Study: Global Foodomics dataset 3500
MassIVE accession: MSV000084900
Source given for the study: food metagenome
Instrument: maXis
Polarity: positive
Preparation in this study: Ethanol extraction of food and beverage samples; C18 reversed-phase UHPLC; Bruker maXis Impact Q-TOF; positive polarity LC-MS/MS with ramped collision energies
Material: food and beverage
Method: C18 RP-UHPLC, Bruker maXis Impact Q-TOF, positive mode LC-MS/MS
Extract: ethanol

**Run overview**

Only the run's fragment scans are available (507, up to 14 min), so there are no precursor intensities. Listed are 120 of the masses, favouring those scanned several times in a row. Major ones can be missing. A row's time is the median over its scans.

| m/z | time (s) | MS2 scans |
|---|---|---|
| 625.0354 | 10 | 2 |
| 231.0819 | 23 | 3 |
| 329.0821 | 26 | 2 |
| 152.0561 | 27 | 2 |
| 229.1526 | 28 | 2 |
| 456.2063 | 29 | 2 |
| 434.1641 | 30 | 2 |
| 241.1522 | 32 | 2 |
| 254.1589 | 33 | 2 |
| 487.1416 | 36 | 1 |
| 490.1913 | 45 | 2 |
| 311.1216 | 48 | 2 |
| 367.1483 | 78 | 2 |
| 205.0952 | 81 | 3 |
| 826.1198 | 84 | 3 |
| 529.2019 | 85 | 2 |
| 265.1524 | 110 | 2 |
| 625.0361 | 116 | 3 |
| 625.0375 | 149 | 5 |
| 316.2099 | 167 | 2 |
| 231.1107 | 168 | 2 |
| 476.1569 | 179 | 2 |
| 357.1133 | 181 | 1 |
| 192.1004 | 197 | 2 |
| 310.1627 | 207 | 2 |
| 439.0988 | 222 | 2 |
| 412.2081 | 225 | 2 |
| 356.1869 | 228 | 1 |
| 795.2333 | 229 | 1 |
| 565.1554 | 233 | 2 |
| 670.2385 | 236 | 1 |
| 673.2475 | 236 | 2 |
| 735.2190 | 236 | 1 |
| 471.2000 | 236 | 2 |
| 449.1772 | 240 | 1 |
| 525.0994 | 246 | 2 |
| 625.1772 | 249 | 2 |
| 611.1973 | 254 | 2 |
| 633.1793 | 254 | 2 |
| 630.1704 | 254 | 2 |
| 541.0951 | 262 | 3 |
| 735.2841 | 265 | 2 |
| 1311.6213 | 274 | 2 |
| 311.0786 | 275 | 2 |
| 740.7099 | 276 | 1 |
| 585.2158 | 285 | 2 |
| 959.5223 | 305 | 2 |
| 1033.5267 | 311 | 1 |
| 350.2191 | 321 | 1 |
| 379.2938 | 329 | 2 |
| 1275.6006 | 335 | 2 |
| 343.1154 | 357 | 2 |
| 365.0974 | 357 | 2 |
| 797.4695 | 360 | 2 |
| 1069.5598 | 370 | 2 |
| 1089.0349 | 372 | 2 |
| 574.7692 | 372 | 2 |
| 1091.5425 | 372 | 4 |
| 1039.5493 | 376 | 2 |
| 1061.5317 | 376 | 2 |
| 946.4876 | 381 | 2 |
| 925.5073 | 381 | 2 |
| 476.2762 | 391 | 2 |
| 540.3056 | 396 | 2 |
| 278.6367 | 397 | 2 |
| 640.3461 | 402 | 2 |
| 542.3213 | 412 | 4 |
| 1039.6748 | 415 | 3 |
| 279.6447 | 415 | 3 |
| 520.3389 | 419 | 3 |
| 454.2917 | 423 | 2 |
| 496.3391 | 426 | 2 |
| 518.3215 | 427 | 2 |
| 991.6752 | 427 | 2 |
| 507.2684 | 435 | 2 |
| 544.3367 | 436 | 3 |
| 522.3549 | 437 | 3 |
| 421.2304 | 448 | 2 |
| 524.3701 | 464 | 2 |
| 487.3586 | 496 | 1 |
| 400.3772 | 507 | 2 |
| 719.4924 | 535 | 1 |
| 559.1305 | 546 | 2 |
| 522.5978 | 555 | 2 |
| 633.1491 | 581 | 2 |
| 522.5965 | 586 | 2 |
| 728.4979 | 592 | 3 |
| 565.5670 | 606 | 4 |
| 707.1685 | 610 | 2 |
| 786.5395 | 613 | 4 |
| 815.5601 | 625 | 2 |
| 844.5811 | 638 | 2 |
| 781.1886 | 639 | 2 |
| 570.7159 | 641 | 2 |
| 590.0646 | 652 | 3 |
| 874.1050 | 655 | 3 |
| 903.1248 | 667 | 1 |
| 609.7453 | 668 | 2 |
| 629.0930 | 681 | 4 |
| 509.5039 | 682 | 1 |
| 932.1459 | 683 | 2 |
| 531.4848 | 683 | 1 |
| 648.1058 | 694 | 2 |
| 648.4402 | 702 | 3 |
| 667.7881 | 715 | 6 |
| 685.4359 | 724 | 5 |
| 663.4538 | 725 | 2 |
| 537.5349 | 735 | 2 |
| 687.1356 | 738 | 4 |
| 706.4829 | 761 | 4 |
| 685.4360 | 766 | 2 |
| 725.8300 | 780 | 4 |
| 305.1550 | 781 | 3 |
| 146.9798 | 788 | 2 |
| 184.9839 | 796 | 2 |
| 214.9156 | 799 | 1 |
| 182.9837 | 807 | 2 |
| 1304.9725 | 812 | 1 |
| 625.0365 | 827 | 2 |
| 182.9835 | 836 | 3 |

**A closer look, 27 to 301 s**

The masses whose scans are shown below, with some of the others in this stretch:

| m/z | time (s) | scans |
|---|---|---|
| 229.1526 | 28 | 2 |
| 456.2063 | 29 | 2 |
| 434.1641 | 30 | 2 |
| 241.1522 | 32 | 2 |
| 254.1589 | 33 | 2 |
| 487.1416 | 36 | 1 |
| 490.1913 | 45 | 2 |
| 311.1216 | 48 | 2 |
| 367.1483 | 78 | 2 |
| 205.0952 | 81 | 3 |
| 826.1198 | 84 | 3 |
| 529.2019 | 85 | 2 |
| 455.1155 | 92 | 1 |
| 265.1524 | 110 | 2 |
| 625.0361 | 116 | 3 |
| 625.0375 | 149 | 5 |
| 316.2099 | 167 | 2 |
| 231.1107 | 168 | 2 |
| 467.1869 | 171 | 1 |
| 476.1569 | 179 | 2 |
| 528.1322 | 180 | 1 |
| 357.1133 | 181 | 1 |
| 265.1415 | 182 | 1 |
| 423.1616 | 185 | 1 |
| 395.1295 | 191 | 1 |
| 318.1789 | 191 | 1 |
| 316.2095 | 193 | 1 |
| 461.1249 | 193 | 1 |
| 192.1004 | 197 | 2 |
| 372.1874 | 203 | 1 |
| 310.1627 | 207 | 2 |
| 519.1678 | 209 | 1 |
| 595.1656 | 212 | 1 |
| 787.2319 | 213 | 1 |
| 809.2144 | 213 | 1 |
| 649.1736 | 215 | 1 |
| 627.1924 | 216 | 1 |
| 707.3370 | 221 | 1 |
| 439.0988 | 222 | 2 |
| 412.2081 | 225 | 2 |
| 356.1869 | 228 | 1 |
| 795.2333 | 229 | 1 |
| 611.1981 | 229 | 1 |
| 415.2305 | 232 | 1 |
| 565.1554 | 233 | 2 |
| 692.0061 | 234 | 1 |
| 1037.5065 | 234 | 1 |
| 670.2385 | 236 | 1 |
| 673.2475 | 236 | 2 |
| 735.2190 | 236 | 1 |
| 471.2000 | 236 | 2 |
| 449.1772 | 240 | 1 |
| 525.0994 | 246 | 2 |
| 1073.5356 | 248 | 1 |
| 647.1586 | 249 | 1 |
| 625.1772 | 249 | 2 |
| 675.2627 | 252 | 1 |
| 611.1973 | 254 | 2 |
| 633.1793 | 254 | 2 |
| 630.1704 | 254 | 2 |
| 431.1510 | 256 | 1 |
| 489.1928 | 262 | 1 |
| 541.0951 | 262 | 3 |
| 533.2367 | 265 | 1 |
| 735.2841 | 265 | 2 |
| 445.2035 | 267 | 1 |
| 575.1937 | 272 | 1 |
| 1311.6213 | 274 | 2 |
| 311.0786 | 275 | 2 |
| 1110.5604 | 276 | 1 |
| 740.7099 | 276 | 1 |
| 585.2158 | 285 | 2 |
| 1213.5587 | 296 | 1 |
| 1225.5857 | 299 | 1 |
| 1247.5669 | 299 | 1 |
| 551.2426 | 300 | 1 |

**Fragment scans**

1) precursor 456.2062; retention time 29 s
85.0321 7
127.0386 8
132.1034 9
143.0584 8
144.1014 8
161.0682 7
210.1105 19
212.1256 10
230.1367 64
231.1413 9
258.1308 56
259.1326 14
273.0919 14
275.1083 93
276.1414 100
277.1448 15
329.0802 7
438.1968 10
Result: Likely formula C18H33NO12 ([M+H]+, ion C18H34NO12+). Confidence 0.95.
Assigned peaks:
127.0386 C6H7O3+
144.1014 C7H14NO2+
210.1105 C11H16NO3+
212.1256 C11H18NO3+
230.1367 C11H20NO4+
258.1308 C12H20NO5+
275.1083 C12H19O7+
276.1414 C12H22NO6+
438.1968 C18H32NO11+

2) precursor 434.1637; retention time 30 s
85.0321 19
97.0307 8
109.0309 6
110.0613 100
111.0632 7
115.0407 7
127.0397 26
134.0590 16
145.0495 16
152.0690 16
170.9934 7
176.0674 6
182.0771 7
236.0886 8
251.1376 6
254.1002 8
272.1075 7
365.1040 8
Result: Likely formula C18H27NO11 ([M+H]+, ion C18H28NO11+). Confidence 0.96.
Assigned peaks:
110.0613 C6H8NO+
127.0397 C6H7O3+
134.0590 C8H8NO+
145.0495 C6H9O4+
152.0690 C8H10NO2+
254.1002 C12H16NO5+
365.1040 C14H21O11+

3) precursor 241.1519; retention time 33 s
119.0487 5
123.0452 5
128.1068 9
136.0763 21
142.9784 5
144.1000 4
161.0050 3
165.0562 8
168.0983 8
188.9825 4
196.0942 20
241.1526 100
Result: Composition C12H21N2O3+; not identified further. Confidence 0.98. Likely class: Carboxylic acids and derivatives.
Assigned peaks:
119.0487 C8H7O+
123.0452 C7H7O2+
128.1068 C7H14NO+
136.0763 C8H10NO+
144.1000 C7H14NO2+
196.0942 C10H14NO3+
241.1526 C12H21N2O3+ precursor

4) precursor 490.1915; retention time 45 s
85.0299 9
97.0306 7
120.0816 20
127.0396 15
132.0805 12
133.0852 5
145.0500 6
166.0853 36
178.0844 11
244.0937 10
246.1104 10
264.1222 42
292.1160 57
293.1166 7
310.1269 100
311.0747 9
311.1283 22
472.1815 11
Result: Likely formula C21H31NO12 ([M+H]+, ion C21H32NO12+). Confidence 0.99. Likely class: Carboxylic acids and derivatives.
Assigned peaks:
85.0299 C4H5O2+
120.0816 C8H10N+
127.0396 C6H7O3+
132.0805 C9H10N+
145.0500 C6H9O4+
166.0853 C9H12NO2+
178.0844 C10H12NO2+
246.1104 C14H16NO3+
264.1222 C14H18NO4+
292.1160 C15H18NO5+
310.1269 C15H20NO6+
311.0747 C14H15O8+
472.1815 C21H30NO11+
Candidates for C21H31NO12 [M+H]+, with the chance of each:
O=C(O)C(Cc1ccccc1)NCC1(O)OCC(O)C(OC2OC(CO)C(O)C(O)C2O)C1O 0.24
O=C(O)C(Cc1ccccc1)NCC1(O)OC(CO)C(OC2OC(CO)C(O)C(O)C2O)C1O (in silico) 0.06
not listed 0.70

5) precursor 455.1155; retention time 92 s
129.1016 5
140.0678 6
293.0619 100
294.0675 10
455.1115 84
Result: Likely formula C18H24O12 ([M+Na]+, ion C18H24NaO12+). Confidence 0.96.
Assigned peaks:
293.0619 C12H14NaO7+
455.1115 C18H24NaO12+ precursor
Candidates for C18H24O12 [M+Na]+, with the chance of each:
Griselinoside, COC(=O)C1=COC(OC2OC(CO)C(O)C(O)C2O)C2C(C(=O)OC)CC(=O)C12 0.16
Asperulosidic acid, CC(=O)OCC1=CC(O)C2C(C(=O)O)=COC(OC3OC(CO)C(O)C(O)C3O)C12 0.08
not listed 0.76

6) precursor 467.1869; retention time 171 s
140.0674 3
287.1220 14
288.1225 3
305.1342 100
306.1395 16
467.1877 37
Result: Likely formula C21H32O10 ([M+Na]+, ion C21H32NaO10+). Confidence 0.98.
Assigned peaks:
287.1220 C15H20NaO4+
305.1342 C15H22NaO5+
467.1877 C21H32NaO10+ precursor

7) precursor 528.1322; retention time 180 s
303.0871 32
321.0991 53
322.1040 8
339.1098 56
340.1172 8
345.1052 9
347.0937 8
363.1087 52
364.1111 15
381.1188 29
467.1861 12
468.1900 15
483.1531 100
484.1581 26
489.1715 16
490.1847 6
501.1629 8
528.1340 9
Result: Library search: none. Ranked ion formulas (unconfirmed): C26H26NO9S+ 0.08.

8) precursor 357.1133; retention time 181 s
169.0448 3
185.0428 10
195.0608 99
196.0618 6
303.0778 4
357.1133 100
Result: Likely formula C14H22O9 ([M+Na]+, ion C14H22NaO9+). Confidence 0.99.
Assigned peaks:
195.0608 C8H12NaO4+
357.1133 C14H22NaO9+ precursor

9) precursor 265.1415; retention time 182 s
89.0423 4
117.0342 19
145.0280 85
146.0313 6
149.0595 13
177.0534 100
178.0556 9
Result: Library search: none. Ranked ion formulas (unconfirmed): C15H21O4+ 0.75. Under C15H21O4+: fragment formulas: 177.0534 C10H9O3+, 149.0595 C9H9O2+, 145.0280 C9H5O2+, 117.0342 C8H5O+.

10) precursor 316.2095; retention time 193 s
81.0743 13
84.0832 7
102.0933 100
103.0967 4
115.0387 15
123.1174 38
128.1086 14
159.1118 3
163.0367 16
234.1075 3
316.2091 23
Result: Best ion formula, uncertain: C16H30NO5+. A better scan would help confirm this. Much of the strong signal is not assigned to this ion.

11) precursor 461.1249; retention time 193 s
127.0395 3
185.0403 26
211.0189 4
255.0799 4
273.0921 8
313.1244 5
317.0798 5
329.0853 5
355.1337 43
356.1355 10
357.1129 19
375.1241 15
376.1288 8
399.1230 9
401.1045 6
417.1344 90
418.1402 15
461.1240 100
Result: Likely formula C17H26O13 ([M+Na]+, ion C17H26NaO13+). Confidence 0.98.
Assigned peaks:
185.0403 C6H10NaO5+
255.0799 C10H16NaO6+
273.0921 C10H18NaO7+
317.0798 C11H18NaO9+
355.1337 C15H24NaO8+
375.1241 C14H24NaO10+
399.1230 C16H24NaO10+
401.1045 C15H22NaO11+
417.1344 C16H26NaO11+
461.1240 C17H26NaO13+ precursor

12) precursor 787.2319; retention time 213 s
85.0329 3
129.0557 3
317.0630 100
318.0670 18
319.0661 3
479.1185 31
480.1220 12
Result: Composition C34H43O21+; not identified further. Confidence 1.00. Likely class: Flavonoids.
Assigned peaks:
317.0630 C16H13O7+
Candidates, with the chance of each:
COc1cc(-c2oc3cc(OC4OC(COC5OC(C)C(O)C(O)C5O)C(O)C(O)C4O)cc(O)c3c(=O)c2OC2OC(CO)C(O)C(O)C2O)ccc1O as [M+H]+ 0.12
COc1cc(-c2oc3cc(OC4OC(CO)C(O)C(O)C4O)cc(O)c3c(=O)c2OC2OC(COC3OC(C)C(O)C(O)C3O)C(O)C(O)C2O)ccc1O as [M+H]+ 0.08
COc1ccc(-c2oc3cc(OC4OC(CO)C(O)C(O)C4O)cc(O)c3c(=O)c2OC2OC(COC3OC(C)C(O)C(O)C3O)C(O)C(O)C2O)cc1O as [M+H]+ 0.07
COc1cc(-c2[o+]c3cc(O)cc(OC4OC(CO)C(O)C(O)C4O)c3cc2OC2OC(COC3OC(C)C(O)C(O)C3O)C(O)C(O)C2O)cc(O)c1O as [M]+ 0.07
not listed 0.66

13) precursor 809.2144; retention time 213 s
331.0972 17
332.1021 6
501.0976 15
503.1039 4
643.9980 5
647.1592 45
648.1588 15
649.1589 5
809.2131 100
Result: Best ion formula, uncertain: C34H42NaO21+. Confidence 0.59.
Candidates for C34H42O21 [M+Na]+, with the chance of each:
COc1ccc(-c2oc3cc(OC4OC(CO)C(O)C(O)C4O)cc(O)c3c(=O)c2OC2OC(COC3OC(C)C(O)C(O)C3O)C(O)C(O)C2O)cc1O 0.11
COc1cc(-c2oc3cc(OC4OC(COC5OC(C)C(O)C(O)C5O)C(O)C(O)C4O)cc(O)c3c(=O)c2OC2OC(CO)C(O)C(O)C2O)ccc1O 0.04
not listed 0.85

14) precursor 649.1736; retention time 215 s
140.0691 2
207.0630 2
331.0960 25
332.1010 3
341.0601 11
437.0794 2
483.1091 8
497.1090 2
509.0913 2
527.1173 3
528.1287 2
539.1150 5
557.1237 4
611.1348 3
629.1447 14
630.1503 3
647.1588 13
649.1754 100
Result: Likely formula C28H34O16 ([M+Na]+, ion C28H34NaO16+). Confidence 0.97. Likely class: Flavonoids.
Assigned peaks:
437.0794 C21H18NaO9+
649.1754 C28H34NaO16+ precursor

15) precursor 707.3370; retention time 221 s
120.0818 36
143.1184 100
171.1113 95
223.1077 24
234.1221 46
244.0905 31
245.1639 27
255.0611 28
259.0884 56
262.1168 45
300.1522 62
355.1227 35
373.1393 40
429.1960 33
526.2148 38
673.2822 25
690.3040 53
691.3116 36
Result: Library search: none. Formula: undetermined.

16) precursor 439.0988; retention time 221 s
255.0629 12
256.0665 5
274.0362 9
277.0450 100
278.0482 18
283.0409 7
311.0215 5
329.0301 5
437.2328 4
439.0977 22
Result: Likely formula C21H20O9 ([M+Na]+, ion C21H20NaO9+). Confidence 0.99.
Assigned peaks:
277.0450 C15H10NaO4+
329.0301 C16H9O8+
439.0977 C21H20NaO9+ precursor

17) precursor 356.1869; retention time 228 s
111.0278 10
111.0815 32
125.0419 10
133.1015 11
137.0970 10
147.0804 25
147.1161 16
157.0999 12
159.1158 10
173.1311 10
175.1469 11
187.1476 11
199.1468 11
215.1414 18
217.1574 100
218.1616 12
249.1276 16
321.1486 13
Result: Composition C18H30NO4S+; not identified further. Confidence 0.93.
Assigned peaks:
111.0815 C7H11O+
125.0419 C7H9S+
133.1015 C10H13+
137.0970 C9H13O+
147.0804 C10H11O+
147.1161 C11H15+
157.0999 C12H13+
159.1158 C12H15+
173.1311 C13H17+
175.1469 C13H19+
187.1476 C14H19+
199.1468 C15H19+
215.1414 C15H19O+
217.1574 C15H21O+
249.1276 C15H21OS+
321.1486 C18H25O3S+

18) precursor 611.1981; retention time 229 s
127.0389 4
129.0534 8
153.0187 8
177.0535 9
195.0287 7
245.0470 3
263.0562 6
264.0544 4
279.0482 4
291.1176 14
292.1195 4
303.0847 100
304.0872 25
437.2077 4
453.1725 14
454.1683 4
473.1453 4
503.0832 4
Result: C28H34O15, [M+H]+: Neohesperidin or an isomer (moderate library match). COc1ccc(C2CC(=O)c3c(O)cc(OC4OC(CO)C(O)C(O)C4OC4OC(C)C(O)C(O)C4O)cc3O2)cc1O The isomer 7-[(2-O-alpha-L-Rhamnopyranosyl-beta-D-glucopyranosyl)oxy]-4',5-dihydroxy-3'-methoxyflavanone (COc1cc(C2CC(=O)c3c(O)cc(OC4OC(CO)C(O)C(O)C4OC4OC(C)C(O)C(O)C4O)cc3O2)ccc1O) fits about as well.
Assigned peaks:
129.0534 C6H9O3+
153.0187 C7H5O4+
177.0535 C10H9O3+
195.0287 C9H7O5+
245.0470 C6H13O10+
263.0562 C13H11O6+
303.0847 C16H15O6+

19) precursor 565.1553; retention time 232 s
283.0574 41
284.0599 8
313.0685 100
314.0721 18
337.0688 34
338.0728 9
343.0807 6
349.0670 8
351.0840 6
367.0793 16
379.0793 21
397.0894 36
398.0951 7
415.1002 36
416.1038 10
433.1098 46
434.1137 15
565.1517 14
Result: Likely formula C26H28O14 ([M+H]+, ion C26H29O14+). Confidence 0.95.
Assigned peaks:
283.0574 C16H11O5+
313.0685 C17H13O6+
337.0688 C19H13O6+
343.0807 C18H15O7+
351.0840 C20H15O6+
367.0793 C20H15O7+
397.0894 C21H17O8+
415.1002 C21H19O9+
433.1098 C21H21O10+
565.1517 C26H29O14+ precursor
Candidates for C26H28O14 [M+H]+, with the chance of each:
O=c1cc(-c2ccc(O)cc2)oc2c(C3OC(CO)C(O)C(O)C3OC3OCC(O)C(O)C3O)c(O)cc(O)c12 0.34
Isovitexin 2''-O-arabinoside, O=c1cc(-c2ccc(O)cc2)oc2cc(O)c(C3OC(CO)C(O)C(O)C3OC3OCC(O)C(O)C3O)c(O)c12 0.13
not listed 0.53

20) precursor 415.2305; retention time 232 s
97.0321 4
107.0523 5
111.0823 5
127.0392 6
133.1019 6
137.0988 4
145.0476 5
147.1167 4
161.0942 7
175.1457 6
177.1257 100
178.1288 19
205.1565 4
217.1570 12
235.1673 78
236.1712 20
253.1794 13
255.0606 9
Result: Likely formula C21H34O8 ([M+H]+, ion C21H35O8+). Confidence 0.99. Likely class: Prenol lipids.
Assigned peaks:
127.0392 C6H7O3+
133.1019 C10H13+
145.0476 C6H9O4+
147.1167 C11H15+
161.0942 C11H13O+
175.1457 C13H19+
177.1257 C12H17O+
205.1565 C14H21O+
217.1570 C15H21O+
235.1673 C15H23O2+
253.1794 C15H25O3+

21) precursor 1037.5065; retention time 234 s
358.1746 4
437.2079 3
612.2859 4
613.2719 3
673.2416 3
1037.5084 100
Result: Best ion formula, uncertain: C44H74N10NaO17+. This ion alone may not settle the call. Confidence 0.71.

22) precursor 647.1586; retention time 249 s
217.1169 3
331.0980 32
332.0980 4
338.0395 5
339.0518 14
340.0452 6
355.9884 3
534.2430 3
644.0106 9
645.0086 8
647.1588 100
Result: isorhamnetin-3-O-rutinoside, COc1cc(-c2oc3cc(O)cc(O)c3c(=O)c2OC2OC(COC3OC(C)C(O)C(O)C3O)C(O)C(O)C2O)ccc1O or a close isomer (C28H32O16, [M+Na]+). Confidence 0.94. Likely class: Flavonoids.
Assigned peaks:
217.1169 C12H18NaO2+
647.1588 C28H32NaO16+ precursor
Candidates for C28H32O16 [M+Na]+, with the chance of each:
Tamarixetin 3-robinobioside, COc1ccc(-c2oc3cc(O)cc(O)c3c(=O)c2OC2OC(COC3OC(C)C(O)C(O)C3O)C(O)C(O)C2O)cc1O 0.09
isorhamnetin-3-O-rutinoside, COc1cc(-c2oc3cc(O)cc(O)c3c(=O)c2OC2OC(COC3OC(C)C(O)C(O)C3O)C(O)C(O)C2O)ccc1O 0.09
Isorhamnetin 3-O-neohesperidoside, COc1cc(-c2oc3cc(O)cc(O)c3c(=O)c2OC2OC(CO)C(O)C(O)C2OC2OC(C)C(O)C(O)C2O)ccc1O 0.08
COc1cc(-c2oc3cc(O)cc(O)c3c(=O)c2OC2OC(CO)C(OC3OC(C)C(O)C(O)C3O)C(O)C2O)ccc1O 0.04
7-O-Methylrutin, COc1cc(O)c2c(=O)c(OC3OC(COC4OC(C)C(O)C(O)C4O)C(O)C(O)C3O)c(-c3ccc(O)c(O)c3)oc2c1 0.03
not listed 0.67

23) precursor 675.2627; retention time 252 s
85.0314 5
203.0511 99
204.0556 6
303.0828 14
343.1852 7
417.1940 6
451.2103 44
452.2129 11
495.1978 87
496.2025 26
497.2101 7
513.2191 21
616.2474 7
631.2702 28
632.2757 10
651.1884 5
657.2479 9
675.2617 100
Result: Likely formula C32H44O14 ([M+Na]+, ion C32H44NaO14+). Confidence 0.96.
Assigned peaks:
203.0511 C6H12NaO6+
495.1978 C26H32NaO8+
631.2702 C31H44NaO12+
657.2479 C32H42NaO13+
675.2617 C32H44NaO14+ precursor

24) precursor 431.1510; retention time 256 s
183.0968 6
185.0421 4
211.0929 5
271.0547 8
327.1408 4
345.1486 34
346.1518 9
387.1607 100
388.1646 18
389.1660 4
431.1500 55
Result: Likely formula C17H28O11 ([M+Na]+, ion C17H28NaO11+). Confidence 0.96.
Assigned peaks:
183.0968 C8H16NaO3+
211.0929 C9H16NaO4+
345.1486 C14H26NaO8+
387.1607 C16H28NaO9+
431.1500 C17H28NaO11+ precursor

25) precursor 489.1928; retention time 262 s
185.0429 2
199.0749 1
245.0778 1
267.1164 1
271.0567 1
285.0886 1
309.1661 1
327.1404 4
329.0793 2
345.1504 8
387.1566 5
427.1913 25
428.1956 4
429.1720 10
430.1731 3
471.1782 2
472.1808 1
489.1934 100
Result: Likely formula C20H34O12 ([M+Na]+, ion C20H34NaO12+). Confidence 0.96. Likely class: Saccharolipids.
Assigned peaks:
327.1404 C14H24NaO7+
329.0793 C12H18NaO9+
387.1566 C16H28NaO9+
427.1913 C19H32NaO9+
429.1720 C18H30NaO10+
471.1782 C20H32NaO11+
489.1934 C20H34NaO12+ precursor

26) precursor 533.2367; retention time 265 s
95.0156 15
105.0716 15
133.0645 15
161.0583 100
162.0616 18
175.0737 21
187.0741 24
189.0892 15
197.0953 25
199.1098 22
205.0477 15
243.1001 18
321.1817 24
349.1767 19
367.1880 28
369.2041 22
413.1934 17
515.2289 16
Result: Likely formula C28H36O10 ([M+H]+, ion C28H37O10+). Confidence 0.94.
Assigned peaks:
133.0645 C9H9O+
161.0583 C10H9O2+
175.0737 C11H11O2+
187.0741 C12H11O2+
189.0892 C12H13O2+
197.0953 C14H13O+
199.1098 C14H15O+
205.0477 C11H9O4+
243.1001 C15H15O3+
321.1817 C22H25O2+
349.1767 C23H25O3+
367.1880 C23H27O4+
369.2041 C23H29O4+
413.1934 C24H29O6+
515.2289 C28H35O9+
Candidates for C28H36O10 [M+H]+, with the chance of each:
Nomilinic acid, CC(=O)OC(CC(=O)O)C1(C)C(C(C)(C)O)CC(=O)C2(C)C1CCC1(C)C(c3ccoc3)OC(=O)C3OC312 0.48
CC(=O)OC(C)(C)C1C(=O)CC2(C)C(CCC3(C)C(c4ccoc4)OC(=O)C4OC432)C1(C)C(O)CC(=O)O 0.06
CC(=O)OC1CC2C(C)(C)OC(=O)CC(O)C2(C)C2C(O)CC3(C)C(c4ccoc4)OC(=O)C4OC43C12C 0.05
not listed 0.41

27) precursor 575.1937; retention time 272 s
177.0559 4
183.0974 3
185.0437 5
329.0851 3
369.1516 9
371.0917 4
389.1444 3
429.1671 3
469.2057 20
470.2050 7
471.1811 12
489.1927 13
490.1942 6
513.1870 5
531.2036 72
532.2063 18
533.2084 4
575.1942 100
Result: Likely formula C23H36O15 ([M+Na]+, ion C23H36NaO15+). Confidence 0.98.
Assigned peaks:
177.0559 C10H9O3+
183.0974 C8H16NaO3+
185.0437 C8H9O5+
429.1671 C18H30NaO10+
469.2057 C21H34NaO10+
489.1927 C20H34NaO12+
513.1870 C22H34NaO12+
531.2036 C22H36NaO13+
575.1942 C23H36NaO15+ precursor

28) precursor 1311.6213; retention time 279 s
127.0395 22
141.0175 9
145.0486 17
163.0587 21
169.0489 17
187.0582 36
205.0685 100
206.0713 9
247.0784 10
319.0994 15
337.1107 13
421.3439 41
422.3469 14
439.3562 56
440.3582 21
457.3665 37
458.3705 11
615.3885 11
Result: Composition C61H99O30+; not identified further. Confidence 0.98. Likely class: Organooxygen compounds.
Assigned peaks:
127.0395 C6H7O3+
141.0175 C6H5O4+
145.0486 C6H9O4+
163.0587 C6H11O5+
169.0489 C8H9O4+
187.0582 C8H11O5+
205.0685 C8H13O6+
247.0784 C10H15O7+
319.0994 C13H19O9+
337.1107 C13H21O10+
421.3439 C30H45O+
439.3562 C30H47O2+
457.3665 C30H49O3+

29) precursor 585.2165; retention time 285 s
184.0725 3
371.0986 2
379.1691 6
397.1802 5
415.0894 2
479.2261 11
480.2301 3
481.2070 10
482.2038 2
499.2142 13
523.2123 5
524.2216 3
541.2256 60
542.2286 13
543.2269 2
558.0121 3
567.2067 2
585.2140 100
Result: Likely formula C25H38O14 ([M+Na]+, ion C25H38NaO14+). Confidence 0.98.
Assigned peaks:
379.1691 C18H28NaO7+
479.2261 C23H36NaO9+
499.2142 C22H36NaO11+
523.2123 C24H36NaO11+
541.2256 C24H38NaO12+
585.2140 C25H38NaO14+ precursor

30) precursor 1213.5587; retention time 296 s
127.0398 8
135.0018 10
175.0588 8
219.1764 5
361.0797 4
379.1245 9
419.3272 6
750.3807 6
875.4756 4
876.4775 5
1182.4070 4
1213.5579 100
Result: Best ion formula, uncertain: C57H90NaO26+. This ion alone may not settle the call. Confidence 0.85.
Assigned peaks:
127.0398 C6H7O3+
1213.5579 C57H90NaO26+ precursor

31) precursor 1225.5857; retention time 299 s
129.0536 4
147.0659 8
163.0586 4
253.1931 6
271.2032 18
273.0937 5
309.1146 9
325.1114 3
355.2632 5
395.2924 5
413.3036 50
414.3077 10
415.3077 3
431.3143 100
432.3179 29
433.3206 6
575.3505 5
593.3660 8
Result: C57H92O28, [M+H]+, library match (level 2). SMILES CC1OC(OC2C(CO)OC(OC3CCC4(C)C(=CCC5C4CCC4(C)C5CC5OC6(CCC(C)(COC7OC(CO)C(O)C(O)C7O)O6)C(C)C54)C3)C(OC3OC(CO)C(O)C(OC4OC(CO)C(O)C(O)C4O)C3O)C2O)C(O)C(O)C1O No standard was run, so an isomer is possible. (Steroids and steroid derivatives).
Assigned peaks:
129.0536 C6H9O3+
147.0659 C6H11O4+
163.0586 C6H11O5+
253.1931 C19H25+
271.2032 C19H27O+
273.0937 C12H17O7+
325.1114 C12H21O10+
355.2632 C24H35O2+
395.2924 C27H39O2+
413.3036 C27H41O3+
431.3143 C27H43O4+

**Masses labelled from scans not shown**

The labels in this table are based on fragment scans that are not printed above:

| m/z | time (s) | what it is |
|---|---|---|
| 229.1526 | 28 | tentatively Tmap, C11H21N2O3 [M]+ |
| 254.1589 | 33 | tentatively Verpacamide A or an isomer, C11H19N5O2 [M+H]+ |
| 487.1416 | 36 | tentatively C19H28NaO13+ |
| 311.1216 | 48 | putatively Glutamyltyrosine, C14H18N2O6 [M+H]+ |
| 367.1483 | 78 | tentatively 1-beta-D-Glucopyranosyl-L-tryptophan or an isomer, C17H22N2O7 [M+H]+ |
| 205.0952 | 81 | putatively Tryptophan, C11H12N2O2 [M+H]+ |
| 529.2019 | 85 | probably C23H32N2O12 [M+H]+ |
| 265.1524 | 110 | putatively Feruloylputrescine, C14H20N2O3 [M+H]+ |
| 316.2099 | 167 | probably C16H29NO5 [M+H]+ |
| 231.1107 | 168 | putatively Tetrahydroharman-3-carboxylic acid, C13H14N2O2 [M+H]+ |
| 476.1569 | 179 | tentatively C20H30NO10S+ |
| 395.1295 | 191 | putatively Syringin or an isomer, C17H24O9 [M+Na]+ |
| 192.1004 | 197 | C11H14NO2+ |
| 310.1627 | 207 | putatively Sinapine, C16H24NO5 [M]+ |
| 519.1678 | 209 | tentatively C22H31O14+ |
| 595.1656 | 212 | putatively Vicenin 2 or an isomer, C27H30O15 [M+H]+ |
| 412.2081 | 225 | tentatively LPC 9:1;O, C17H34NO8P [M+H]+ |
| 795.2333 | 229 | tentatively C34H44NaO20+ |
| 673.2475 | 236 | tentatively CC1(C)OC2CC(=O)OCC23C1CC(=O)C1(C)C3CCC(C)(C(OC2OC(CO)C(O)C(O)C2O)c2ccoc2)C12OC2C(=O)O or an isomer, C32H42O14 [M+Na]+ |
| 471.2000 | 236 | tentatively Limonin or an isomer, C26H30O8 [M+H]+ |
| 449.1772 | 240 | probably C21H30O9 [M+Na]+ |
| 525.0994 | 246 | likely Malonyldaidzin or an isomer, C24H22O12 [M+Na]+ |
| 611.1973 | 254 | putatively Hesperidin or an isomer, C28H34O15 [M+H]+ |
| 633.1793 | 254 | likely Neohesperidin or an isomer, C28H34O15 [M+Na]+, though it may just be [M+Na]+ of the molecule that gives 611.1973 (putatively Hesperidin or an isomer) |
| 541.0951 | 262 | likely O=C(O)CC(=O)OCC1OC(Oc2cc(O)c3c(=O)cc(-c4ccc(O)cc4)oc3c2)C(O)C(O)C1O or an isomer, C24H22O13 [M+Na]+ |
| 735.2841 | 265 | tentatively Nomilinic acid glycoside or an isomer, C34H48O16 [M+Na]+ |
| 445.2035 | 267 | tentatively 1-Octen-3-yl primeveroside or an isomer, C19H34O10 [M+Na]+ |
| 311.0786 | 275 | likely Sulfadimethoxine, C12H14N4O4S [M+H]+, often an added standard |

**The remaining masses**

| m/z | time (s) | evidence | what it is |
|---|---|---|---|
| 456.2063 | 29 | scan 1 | probably C18H33NO12 [M+H]+ |
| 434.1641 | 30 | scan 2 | probably C18H27NO11 [M+H]+ |
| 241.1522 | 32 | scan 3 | C12H21N2O3+ |
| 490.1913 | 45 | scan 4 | probably C21H31NO12 [M+H]+ |
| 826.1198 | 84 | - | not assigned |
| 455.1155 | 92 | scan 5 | probably C18H24O12 [M+Na]+ |
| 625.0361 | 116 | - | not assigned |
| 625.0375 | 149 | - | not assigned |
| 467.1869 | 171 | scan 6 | probably C21H32O10 [M+Na]+ |
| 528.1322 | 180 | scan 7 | not assigned |
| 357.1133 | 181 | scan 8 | probably C14H22O9 [M+Na]+ |
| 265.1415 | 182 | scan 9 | not assigned |
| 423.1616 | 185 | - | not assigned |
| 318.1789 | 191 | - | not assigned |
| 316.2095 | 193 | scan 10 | tentatively C16H30NO5+ (the spectrum may be mixed) |
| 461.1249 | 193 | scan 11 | probably C17H26O13 [M+Na]+ |
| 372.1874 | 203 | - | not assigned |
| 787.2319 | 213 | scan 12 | C34H43O21+ |
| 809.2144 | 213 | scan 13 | tentatively C34H42NaO21+ |
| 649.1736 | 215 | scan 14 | probably C28H34O16 [M+Na]+ |
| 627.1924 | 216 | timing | probably [M+H]+ of the molecule that gives 649.1736 (C28H34O16) |
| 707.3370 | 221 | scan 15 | not assigned |
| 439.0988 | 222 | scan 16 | probably C21H20O9 [M+Na]+ |
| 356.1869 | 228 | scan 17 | C18H30NO4S+ |
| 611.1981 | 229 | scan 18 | tentatively Neohesperidin or an isomer, C28H34O15 [M+H]+ |
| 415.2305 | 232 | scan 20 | probably C21H34O8 [M+H]+ |
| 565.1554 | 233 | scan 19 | probably C26H28O14 [M+H]+ |
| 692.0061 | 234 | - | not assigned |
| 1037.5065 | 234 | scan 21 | tentatively C44H74N10NaO17+ |
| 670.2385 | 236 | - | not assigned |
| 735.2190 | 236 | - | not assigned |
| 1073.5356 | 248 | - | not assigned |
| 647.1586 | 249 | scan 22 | isorhamnetin-3-O-rutinoside or an isomer, C28H32O16 [M+Na]+ |
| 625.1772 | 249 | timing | probably [M+H]+ of the molecule that gives 647.1586 (isorhamnetin-3-O-rutinoside or an isomer) |
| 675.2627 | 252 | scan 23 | probably C32H44O14 [M+Na]+ |
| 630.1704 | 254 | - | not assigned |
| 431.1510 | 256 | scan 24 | probably C17H28O11 [M+Na]+ |
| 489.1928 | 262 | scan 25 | probably C20H34O12 [M+Na]+ |
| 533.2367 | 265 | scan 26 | probably C28H36O10 [M+H]+ |
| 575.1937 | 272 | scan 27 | probably C23H36O15 [M+Na]+ |
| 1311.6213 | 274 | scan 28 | C61H99O30+ |
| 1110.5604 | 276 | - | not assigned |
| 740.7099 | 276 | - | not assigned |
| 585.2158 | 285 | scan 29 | probably C25H38O14 [M+Na]+ |
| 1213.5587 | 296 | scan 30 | tentatively C57H90NaO26+ |
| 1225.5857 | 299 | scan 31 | putatively CC1OC(OC2C(CO)OC(OC3CCC4(C)C(=CCC5C4CCC4(C)C5CC5OC6(CCC(C)(COC7OC(CO)C(O)C(O)C7O)O6)C(C)C54)C3)C(OC3OC(CO)C(O)C(OC4OC(CO)C(O)C(O)C4O)C3O)C2O)C(O)C(O)C1O or an isomer, C57H92O28 [M+H]+ |
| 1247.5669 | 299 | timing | probably [M+Na]+ of the molecule that gives 1225.5857 (C57H92O28) |
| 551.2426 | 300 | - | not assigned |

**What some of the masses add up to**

- At 215 s, 2 masses probably come from one molecule, C28H34O16: 649.1736 [M+Na]+ and 627.1924 [M+H]+.
- At 249 s, 2 masses probably come from one molecule, isorhamnetin-3-O-rutinoside or an isomer (C28H32O16): 647.1586 [M+Na]+ and 625.1772 [M+H]+.
- At 299 s, 2 masses probably come from one molecule, putatively CC1OC(OC2C(CO)OC(OC3CCC4(C)C(=CCC5C4CCC4(C)C5CC5OC6(CCC(C)(COC7OC(CO)C(O)C(O)C7O)O6)C(C)C54)C3)C(OC3OC(CO)C(O)C(OC4OC(CO)C(O)C(O)C4O)C3O)C2O)C(O)C(O)C1O or an isomer (C57H92O28): 1225.5857 [M+H]+ and 1247.5669 [M+Na]+.